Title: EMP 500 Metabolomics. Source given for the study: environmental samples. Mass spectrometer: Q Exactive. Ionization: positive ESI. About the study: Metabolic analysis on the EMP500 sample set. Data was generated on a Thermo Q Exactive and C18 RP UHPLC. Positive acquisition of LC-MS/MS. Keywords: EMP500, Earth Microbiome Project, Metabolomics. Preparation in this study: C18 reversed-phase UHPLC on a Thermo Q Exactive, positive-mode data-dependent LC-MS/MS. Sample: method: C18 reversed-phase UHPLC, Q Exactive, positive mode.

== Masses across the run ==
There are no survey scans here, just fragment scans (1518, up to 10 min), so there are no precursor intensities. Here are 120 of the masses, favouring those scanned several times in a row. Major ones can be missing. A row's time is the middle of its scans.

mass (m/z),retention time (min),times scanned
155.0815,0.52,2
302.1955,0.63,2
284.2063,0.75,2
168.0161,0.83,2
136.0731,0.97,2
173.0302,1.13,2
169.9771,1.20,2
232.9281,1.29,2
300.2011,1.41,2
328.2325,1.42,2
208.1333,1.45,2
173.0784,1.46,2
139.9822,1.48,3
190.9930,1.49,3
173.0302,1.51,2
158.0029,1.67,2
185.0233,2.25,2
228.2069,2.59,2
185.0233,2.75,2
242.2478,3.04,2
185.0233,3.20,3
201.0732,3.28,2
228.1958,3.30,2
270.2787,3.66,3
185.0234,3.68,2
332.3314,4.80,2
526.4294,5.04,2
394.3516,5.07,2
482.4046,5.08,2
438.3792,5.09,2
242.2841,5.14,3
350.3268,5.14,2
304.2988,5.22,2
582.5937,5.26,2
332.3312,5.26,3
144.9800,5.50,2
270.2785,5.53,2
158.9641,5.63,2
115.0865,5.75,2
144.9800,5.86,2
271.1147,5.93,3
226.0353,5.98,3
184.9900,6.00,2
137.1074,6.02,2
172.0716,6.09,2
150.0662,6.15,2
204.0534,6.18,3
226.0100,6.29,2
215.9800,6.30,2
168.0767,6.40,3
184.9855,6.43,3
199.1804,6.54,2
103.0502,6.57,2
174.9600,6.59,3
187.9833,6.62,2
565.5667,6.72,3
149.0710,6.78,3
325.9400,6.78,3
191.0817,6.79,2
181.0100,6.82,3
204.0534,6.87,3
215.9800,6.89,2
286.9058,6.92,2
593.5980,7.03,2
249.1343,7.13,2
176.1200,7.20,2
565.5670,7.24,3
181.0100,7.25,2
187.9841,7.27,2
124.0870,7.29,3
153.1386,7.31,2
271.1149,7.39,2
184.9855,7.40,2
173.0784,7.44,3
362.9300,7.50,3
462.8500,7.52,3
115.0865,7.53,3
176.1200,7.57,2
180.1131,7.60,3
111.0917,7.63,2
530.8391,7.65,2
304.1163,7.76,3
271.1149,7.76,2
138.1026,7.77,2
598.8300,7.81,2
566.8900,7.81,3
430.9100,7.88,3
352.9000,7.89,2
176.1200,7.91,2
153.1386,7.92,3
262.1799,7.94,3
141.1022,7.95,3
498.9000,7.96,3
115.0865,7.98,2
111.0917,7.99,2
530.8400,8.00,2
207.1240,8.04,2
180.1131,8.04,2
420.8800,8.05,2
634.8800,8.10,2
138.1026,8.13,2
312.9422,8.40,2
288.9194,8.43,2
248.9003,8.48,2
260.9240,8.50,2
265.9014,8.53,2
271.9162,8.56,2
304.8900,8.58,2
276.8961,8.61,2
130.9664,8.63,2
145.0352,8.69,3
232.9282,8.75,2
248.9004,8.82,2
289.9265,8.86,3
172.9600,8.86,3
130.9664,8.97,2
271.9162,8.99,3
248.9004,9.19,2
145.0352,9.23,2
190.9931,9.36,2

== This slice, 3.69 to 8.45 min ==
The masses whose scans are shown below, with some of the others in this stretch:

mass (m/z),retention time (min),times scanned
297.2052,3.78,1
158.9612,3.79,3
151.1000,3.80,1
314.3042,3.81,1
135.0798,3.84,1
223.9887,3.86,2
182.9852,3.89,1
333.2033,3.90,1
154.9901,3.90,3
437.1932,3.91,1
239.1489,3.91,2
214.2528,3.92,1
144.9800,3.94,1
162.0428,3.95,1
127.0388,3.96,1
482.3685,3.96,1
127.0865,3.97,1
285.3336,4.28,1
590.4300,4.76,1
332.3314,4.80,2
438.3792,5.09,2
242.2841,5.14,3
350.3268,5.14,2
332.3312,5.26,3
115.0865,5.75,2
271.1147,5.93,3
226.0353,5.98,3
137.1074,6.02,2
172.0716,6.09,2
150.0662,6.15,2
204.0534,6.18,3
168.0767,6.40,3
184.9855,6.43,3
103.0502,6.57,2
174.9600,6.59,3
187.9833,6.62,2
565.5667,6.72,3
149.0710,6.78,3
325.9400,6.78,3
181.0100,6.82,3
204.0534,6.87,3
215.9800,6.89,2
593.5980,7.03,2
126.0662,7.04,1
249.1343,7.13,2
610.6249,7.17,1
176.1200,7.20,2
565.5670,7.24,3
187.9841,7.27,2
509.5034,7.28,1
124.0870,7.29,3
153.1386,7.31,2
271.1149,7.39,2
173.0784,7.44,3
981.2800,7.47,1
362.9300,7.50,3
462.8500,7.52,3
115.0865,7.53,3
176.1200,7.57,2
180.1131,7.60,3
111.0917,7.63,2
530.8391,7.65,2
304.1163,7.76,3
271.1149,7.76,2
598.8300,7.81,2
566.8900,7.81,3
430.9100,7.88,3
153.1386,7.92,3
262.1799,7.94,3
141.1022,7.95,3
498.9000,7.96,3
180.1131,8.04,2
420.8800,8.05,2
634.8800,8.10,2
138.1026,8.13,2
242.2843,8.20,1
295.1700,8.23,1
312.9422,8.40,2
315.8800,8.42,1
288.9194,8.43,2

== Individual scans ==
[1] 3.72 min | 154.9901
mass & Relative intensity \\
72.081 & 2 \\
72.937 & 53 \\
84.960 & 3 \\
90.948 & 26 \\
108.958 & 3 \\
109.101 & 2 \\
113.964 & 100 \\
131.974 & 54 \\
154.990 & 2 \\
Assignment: Likely inorganic or metal-containing ion.

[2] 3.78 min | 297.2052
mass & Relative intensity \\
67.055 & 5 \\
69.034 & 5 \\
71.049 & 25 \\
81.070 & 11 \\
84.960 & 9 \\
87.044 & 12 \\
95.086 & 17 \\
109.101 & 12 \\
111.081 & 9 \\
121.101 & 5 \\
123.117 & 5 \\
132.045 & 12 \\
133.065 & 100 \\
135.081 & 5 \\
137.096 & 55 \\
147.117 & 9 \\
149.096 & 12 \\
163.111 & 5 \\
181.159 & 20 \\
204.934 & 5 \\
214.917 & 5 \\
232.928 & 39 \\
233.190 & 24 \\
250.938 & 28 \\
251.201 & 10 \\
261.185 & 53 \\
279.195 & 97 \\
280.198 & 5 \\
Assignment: The ion is C17H29O4+. A better scan would help confirm this.
Fragment ions: m/z 67.055 C5H7+ | m/z 69.034 C4H5O+ | m/z 71.049 C4H7O+ | m/z 81.070 C6H9+ | m/z 87.044 C4H7O2+ | m/z 95.086 C7H11+ | m/z 109.101 C8H13+ | m/z 111.081 C7H11O+ | m/z 121.101 C9H13+ | m/z 123.117 C9H15+ | m/z 133.065 C9H9O+ | m/z 135.081 C9H11O+ | m/z 137.096 C9H13O+ | m/z 147.117 C11H15+ | m/z 149.096 C10H13O+ | m/z 163.111 C11H15O+ | m/z 181.159 C12H21O+ | m/z 233.190 C16H25O+ | m/z 251.201 C16H27O2+ | m/z 261.185 C17H25O2+ | m/z 279.195 C17H27O3+

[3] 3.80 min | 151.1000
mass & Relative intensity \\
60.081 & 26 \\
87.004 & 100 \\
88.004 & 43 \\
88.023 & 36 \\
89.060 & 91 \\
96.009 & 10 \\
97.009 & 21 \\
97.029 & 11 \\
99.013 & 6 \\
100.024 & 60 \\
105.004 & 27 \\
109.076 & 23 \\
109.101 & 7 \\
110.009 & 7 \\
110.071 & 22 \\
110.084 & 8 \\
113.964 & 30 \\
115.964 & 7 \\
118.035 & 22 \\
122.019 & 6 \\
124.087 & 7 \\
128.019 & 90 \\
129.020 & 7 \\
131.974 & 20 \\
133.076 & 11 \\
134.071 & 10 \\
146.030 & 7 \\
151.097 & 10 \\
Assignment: Low-mass fragments fit 109.101 C8H13+, 60.081 C3H10N+.

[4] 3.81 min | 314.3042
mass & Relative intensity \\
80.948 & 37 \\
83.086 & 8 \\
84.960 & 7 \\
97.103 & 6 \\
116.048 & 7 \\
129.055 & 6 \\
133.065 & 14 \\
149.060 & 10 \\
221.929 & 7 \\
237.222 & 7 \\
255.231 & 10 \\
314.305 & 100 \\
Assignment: Tentative composition C19H40NO2+. A better scan would help confirm this.

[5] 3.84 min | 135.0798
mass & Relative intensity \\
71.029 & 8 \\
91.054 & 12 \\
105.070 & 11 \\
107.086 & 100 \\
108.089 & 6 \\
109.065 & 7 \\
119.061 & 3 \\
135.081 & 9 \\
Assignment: Ion C9H11O+, likely [M+H]+ of C9H10O; structure open.
Fragment ions: m/z 91.054 C7H7+ | m/z 105.070 C8H9+ | m/z 107.086 C8H11+ | m/z 109.065 C7H9O+ | m/z 135.081 C9H11O+ precursor
Candidates for C9H10O [M+H]+, with the chance of each: 0.15 3,4-Dimethylbenzaldehyde, Cc1ccc(C=O)cc1C | 0.07 2,4-Dimethylbenzaldehyde, Cc1ccc(C=O)c(C)c1 | 0.04 3,5-Dimethylbenzaldehyde, Cc1cc(C)cc(C=O)c1 | 0.74 something else

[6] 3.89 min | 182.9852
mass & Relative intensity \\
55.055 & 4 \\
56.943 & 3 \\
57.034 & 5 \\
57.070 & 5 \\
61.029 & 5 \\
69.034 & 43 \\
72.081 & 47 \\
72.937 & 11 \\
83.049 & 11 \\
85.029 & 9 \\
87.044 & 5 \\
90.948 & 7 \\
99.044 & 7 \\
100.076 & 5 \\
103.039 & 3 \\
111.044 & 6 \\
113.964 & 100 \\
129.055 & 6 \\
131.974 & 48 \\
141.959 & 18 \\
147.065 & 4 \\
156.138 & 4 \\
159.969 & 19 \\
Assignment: Reads as iron adduct ion (FeC5H7N2O2+).

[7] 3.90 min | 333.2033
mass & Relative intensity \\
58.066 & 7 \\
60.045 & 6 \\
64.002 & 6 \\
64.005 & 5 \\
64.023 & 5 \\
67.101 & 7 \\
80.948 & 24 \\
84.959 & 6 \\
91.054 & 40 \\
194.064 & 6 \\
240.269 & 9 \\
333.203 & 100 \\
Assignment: Tentative composition C18H30NaO4+. A better scan would help confirm this.

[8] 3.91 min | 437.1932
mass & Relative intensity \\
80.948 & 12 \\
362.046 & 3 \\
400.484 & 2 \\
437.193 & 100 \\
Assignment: Tentative composition C24H30NaO6+. A better scan would help confirm this.

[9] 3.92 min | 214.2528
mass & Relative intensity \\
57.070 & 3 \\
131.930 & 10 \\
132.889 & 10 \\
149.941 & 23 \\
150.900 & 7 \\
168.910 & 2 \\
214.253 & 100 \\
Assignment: Tentative composition C14H32N+.

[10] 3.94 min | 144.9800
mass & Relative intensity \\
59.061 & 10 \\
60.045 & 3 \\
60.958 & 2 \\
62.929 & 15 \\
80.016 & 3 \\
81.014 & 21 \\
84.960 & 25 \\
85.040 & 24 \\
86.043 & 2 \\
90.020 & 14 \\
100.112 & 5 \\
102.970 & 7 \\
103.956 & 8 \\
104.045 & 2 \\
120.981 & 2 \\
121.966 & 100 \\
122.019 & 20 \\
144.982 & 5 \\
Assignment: Precursor loses C2H4O2 to 84.960.

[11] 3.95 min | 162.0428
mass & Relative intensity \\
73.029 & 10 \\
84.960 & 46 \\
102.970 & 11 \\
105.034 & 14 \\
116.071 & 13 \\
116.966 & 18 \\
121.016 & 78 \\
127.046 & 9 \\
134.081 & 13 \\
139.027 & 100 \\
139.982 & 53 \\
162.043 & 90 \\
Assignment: Precursor loses C3H9N to 102.970.

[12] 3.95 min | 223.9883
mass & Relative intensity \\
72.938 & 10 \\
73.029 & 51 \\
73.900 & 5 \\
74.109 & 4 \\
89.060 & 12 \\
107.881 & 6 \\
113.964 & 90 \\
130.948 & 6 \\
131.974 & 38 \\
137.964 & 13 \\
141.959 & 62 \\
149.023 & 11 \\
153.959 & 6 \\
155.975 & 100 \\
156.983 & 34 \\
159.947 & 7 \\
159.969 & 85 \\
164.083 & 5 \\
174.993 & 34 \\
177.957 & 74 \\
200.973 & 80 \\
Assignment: Likely inorganic or metal-containing ion.

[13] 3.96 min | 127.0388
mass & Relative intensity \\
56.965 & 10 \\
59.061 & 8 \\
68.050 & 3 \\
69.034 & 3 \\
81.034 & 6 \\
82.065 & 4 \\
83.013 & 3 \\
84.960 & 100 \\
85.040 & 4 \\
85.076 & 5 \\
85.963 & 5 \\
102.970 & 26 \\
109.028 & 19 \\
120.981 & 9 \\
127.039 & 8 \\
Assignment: Tentative composition C6H7O3+. Some main peaks are unassigned, so the spectrum may be mixed.

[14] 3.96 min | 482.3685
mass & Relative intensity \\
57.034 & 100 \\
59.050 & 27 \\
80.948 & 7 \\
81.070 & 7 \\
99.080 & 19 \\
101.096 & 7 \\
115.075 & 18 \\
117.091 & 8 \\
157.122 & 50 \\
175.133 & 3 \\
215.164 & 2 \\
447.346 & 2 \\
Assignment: Ion C24H52NO8+, likely [M+NH4]+ of C24H48O8; structure open.
Fragment ions: m/z 57.034 C3H5O+ | m/z 59.050 C3H7O+ | m/z 81.070 C6H9+ | m/z 99.080 C6H11O+ | m/z 101.096 C6H13O+ | m/z 115.075 C6H11O2+ | m/z 117.091 C6H13O2+ | m/z 157.122 C9H17O2+
Candidates for C24H48O8 [M+NH4]+, with the chance of each: 0.22 C=CCOCC(C)OCC(C)OCC(C)OCC(C)OCC(C)OCC(C)OCC(C)O (in silico) | 0.78 something else

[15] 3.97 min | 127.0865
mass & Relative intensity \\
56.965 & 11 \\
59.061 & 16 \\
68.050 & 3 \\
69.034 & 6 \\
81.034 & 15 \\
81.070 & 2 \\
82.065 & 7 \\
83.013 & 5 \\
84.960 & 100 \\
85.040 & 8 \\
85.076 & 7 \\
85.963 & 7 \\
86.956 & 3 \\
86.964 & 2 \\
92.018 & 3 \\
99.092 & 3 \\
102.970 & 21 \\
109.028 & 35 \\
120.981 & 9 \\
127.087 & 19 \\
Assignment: Ion C6H11N2O+, likely [M+H]+ of C6H10N2O; structure open. Some main peaks are unassigned, so the spectrum may be mixed.

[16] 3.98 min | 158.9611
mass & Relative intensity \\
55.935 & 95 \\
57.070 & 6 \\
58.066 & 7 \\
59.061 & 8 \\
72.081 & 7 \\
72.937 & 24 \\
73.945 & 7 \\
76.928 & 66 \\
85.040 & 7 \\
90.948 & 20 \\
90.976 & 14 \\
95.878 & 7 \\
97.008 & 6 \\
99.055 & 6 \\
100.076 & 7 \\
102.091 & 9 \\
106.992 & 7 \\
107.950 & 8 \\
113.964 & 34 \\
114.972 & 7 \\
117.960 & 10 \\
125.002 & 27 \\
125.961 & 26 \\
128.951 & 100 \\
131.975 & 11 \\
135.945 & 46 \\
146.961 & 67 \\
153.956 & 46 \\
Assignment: Likely inorganic or metal-containing ion.

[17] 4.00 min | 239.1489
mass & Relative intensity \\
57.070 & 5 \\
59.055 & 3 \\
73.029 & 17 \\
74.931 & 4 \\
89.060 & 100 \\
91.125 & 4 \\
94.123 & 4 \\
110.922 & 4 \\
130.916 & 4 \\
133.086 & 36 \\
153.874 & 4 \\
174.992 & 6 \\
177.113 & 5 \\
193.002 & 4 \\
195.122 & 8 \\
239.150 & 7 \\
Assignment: [M+H]+ of C10H22O6, probably pentaethylene glycol, OCCOCCOCCOCCOCCO.
Fragment ions: m/z 57.070 C4H9+ | m/z 73.029 C3H5O2+ | m/z 89.060 C4H9O2+ | m/z 133.086 C6H13O3+ | m/z 177.113 C8H17O4+ | m/z 195.122 C8H19O5+ | m/z 239.150 C10H23O6+ precursor
Candidates for C10H22O6 [M+H]+, with the chance of each: 0.85 pentaethylene glycol, OCCOCCOCCOCCOCCO | 0.15 something else

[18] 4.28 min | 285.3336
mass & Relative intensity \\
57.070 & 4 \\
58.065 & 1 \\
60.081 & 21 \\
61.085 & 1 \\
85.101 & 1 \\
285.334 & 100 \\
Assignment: Low-mass fragments fit 85.101 C6H13+, 60.081 C3H10N+, 58.065 C3H8N+, 57.070 C4H9+.

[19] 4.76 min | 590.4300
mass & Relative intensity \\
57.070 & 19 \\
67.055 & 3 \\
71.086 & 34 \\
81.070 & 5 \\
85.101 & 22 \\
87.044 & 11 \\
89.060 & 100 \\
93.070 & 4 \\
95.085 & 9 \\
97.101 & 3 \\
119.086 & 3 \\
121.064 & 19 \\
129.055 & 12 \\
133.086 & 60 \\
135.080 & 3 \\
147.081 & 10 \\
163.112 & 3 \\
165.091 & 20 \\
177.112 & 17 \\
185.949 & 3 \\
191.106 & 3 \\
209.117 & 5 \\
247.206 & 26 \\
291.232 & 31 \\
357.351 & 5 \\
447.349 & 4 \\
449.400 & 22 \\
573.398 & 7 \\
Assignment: Low-mass fragments fit 133.086 C6H13O3+, 129.055 C6H9O3+, 121.064 C8H9O+, 95.085 C7H11+, 89.060 C4H9O2+, 87.044 C4H7O2+, 85.101 C6H13+, 71.086 C5H11+, 57.070 C4H9+. Often a marker: 133.086 (polyethylene glycol unit), 89.060 (polyethylene glycol unit); isomers are possible.

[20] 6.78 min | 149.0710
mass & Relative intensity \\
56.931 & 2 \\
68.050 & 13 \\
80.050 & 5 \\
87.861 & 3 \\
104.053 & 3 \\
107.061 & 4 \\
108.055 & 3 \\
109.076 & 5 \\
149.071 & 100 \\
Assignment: The ion is C8H9N2O+.
Fragment ions: m/z 68.050 C4H6N+ | m/z 80.050 C5H6N+ | m/z 107.061 C6H7N2+ | m/z 149.071 C8H9N2O+ precursor

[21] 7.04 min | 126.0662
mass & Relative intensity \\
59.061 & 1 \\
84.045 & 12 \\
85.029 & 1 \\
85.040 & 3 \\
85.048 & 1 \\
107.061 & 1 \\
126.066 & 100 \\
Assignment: Ion C5H8N3O+, likely [M+H]+ of C5H7N3O; structure open.
Fragment ions: m/z 59.061 C2H7N2+ | m/z 84.045 C4H6NO+ | m/z 85.040 C3H5N2O+ | m/z 126.066 C5H8N3O+ precursor
Candidates for C5H7N3O [M+H]+, with the chance of each: 0.40 2-amino-4-hydroxy-6-methylpyrimidine, Cc1cc(O)nc(N)n1 | 0.60 something else

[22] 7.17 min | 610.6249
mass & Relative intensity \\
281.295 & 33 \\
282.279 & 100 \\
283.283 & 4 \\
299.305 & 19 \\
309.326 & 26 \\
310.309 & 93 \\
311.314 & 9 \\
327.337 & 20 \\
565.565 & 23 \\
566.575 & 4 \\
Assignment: The ion is C38H80N3O2+. Another ion of the same compound would help confirm this.
Fragment ions: m/z 281.295 C18H37N2+ | m/z 282.279 C18H36NO+ | m/z 299.305 C18H39N2O+ | m/z 309.326 C20H41N2+ | m/z 327.337 C20H43N2O+ | m/z 565.565 C36H73N2O2+

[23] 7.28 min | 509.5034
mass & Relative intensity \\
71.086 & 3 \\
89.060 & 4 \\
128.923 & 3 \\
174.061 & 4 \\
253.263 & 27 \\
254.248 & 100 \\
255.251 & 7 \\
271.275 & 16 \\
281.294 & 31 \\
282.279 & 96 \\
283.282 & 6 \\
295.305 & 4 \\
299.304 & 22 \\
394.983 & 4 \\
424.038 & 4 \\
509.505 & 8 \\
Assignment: Ion C32H65N2O2+, likely [M+H]+ of C32H64N2O2; structure open.
Fragment ions: m/z 253.263 C16H33N2+ | m/z 254.248 C16H32NO+ | m/z 271.275 C16H35N2O+ | m/z 281.294 C18H37N2+ | m/z 282.279 C18H36NO+ | m/z 509.505 C32H65N2O2+ precursor
Candidates for C32H64N2O2 [M+H]+, with the chance of each: 0.50 N-[2-(tetradecanoylamino)ethyl]hexadecanamide, CCCCCCCCCCCCCCCC(=O)NCCNC(=O)CCCCCCCCCCCCC | 0.50 something else

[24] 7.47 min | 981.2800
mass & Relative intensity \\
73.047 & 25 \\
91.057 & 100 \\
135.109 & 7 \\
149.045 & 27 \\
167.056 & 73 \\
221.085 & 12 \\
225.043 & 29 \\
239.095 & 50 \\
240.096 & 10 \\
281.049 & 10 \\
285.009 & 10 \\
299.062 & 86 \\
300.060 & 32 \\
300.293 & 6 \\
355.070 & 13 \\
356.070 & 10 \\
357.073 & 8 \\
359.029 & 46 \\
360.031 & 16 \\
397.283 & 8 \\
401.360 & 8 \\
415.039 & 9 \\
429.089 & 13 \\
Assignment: Likely siloxane background ion.

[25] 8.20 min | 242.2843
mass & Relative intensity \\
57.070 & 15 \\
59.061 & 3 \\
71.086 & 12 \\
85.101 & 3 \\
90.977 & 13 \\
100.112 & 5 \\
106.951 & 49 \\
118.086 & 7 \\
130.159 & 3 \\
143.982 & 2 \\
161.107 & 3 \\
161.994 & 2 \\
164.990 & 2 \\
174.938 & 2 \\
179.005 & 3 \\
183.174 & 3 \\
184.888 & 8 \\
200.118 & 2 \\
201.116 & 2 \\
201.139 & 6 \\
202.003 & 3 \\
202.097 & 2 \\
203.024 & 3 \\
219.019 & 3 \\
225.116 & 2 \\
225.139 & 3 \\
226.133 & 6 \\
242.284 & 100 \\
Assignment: The ion is C16H36N+.

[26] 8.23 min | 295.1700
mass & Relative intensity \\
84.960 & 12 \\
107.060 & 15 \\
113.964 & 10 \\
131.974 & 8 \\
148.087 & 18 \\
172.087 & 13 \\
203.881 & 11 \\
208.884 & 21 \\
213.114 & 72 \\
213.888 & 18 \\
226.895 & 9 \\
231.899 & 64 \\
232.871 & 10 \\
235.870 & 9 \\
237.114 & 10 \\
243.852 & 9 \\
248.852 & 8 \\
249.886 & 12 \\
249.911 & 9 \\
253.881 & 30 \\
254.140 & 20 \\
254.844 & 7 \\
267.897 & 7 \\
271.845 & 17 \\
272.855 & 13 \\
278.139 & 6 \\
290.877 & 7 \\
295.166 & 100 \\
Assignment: Low-mass fragments fit 148.087 C8H10N3+, 107.060 C6H7N2+.

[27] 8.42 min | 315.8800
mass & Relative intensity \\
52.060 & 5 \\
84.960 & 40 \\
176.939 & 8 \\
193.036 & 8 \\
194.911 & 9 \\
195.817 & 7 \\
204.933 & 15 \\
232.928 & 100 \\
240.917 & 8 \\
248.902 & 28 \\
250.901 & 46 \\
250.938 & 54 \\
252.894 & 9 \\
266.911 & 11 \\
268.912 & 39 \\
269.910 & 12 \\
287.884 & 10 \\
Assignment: Likely inorganic or metal-containing ion.

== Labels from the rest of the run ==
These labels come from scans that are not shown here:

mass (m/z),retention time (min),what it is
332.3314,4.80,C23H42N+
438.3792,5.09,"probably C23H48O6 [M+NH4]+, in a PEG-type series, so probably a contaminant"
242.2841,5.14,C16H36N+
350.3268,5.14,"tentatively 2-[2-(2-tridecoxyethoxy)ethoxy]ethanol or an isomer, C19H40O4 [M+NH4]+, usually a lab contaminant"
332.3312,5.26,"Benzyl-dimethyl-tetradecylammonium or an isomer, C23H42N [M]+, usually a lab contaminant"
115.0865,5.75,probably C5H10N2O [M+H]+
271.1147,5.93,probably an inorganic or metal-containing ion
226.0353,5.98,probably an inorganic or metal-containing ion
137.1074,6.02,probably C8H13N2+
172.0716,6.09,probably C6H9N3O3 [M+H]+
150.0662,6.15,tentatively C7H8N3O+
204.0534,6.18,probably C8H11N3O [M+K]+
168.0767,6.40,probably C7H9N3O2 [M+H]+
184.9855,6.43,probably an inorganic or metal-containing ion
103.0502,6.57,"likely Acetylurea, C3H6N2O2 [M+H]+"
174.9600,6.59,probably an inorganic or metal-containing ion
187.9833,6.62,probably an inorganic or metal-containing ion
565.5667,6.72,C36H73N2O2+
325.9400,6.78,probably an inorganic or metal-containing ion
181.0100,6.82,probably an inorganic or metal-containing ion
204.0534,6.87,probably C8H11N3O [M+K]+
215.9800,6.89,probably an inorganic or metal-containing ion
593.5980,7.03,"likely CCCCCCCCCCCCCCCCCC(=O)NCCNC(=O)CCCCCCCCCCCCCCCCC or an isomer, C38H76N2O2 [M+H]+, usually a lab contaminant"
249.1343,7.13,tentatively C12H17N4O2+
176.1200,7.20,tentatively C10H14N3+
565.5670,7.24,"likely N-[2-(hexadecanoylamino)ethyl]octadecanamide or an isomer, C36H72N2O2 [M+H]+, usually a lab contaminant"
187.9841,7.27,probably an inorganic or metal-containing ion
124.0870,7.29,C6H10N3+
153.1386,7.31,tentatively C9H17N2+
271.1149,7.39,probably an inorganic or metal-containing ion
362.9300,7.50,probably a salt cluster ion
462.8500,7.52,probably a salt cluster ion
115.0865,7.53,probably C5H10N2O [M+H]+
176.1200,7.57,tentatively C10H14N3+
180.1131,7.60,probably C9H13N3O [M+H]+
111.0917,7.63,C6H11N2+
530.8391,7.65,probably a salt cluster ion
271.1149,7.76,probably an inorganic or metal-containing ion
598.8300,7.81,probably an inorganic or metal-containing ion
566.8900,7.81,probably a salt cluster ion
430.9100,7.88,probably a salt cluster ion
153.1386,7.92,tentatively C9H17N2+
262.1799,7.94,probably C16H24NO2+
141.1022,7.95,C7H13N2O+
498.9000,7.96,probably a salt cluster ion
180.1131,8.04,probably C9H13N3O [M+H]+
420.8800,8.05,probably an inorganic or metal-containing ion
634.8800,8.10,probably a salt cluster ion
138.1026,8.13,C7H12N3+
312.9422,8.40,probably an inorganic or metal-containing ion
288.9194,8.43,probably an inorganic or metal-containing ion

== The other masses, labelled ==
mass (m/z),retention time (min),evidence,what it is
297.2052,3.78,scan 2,probably C17H29O4+
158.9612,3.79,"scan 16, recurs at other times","probably an inorganic or metal-containing ion (perhaps background, or a peak's tail)"
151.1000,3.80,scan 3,unlabelled
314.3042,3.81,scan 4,tentatively C19H40NO2+
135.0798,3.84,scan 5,probably C9H10O [M+H]+
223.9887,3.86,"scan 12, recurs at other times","probably an inorganic or metal-containing ion (perhaps background, or a peak's tail)"
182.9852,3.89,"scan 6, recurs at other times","probably an iron adduct ion (perhaps background, or a peak's tail)"
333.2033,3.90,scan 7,tentatively C18H30NaO4+
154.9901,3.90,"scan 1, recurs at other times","probably an inorganic or metal-containing ion (perhaps background, or a peak's tail)"
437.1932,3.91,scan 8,tentatively C24H30NaO6+
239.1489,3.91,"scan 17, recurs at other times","likely pentaethylene glycol, C10H22O6 [M+H]+, usually a lab contaminant (perhaps background, or a peak's tail)"
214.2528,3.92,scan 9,tentatively C14H32N+
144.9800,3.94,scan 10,unlabelled
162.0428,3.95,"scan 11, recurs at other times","unlabelled (perhaps background, or a peak's tail)"
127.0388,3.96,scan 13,tentatively C6H7O3+ (the spectrum may be mixed)
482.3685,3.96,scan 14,probably C24H48O8 [M+NH4]+
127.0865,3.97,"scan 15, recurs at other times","probably C6H10N2O [M+H]+ (the spectrum may be mixed) (perhaps background, or a peak's tail)"
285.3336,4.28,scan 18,unlabelled
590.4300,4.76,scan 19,unlabelled
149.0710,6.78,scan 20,C8H9N2O+
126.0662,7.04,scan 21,probably C5H7N3O [M+H]+
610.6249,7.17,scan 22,probably C38H80N3O2+
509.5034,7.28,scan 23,probably C32H64N2O2 [M+H]+
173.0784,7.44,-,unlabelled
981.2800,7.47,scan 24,probably a siloxane background ion
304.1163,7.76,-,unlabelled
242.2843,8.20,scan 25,probably C16H36N+
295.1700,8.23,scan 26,unlabelled
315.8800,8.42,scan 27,probably an inorganic or metal-containing ion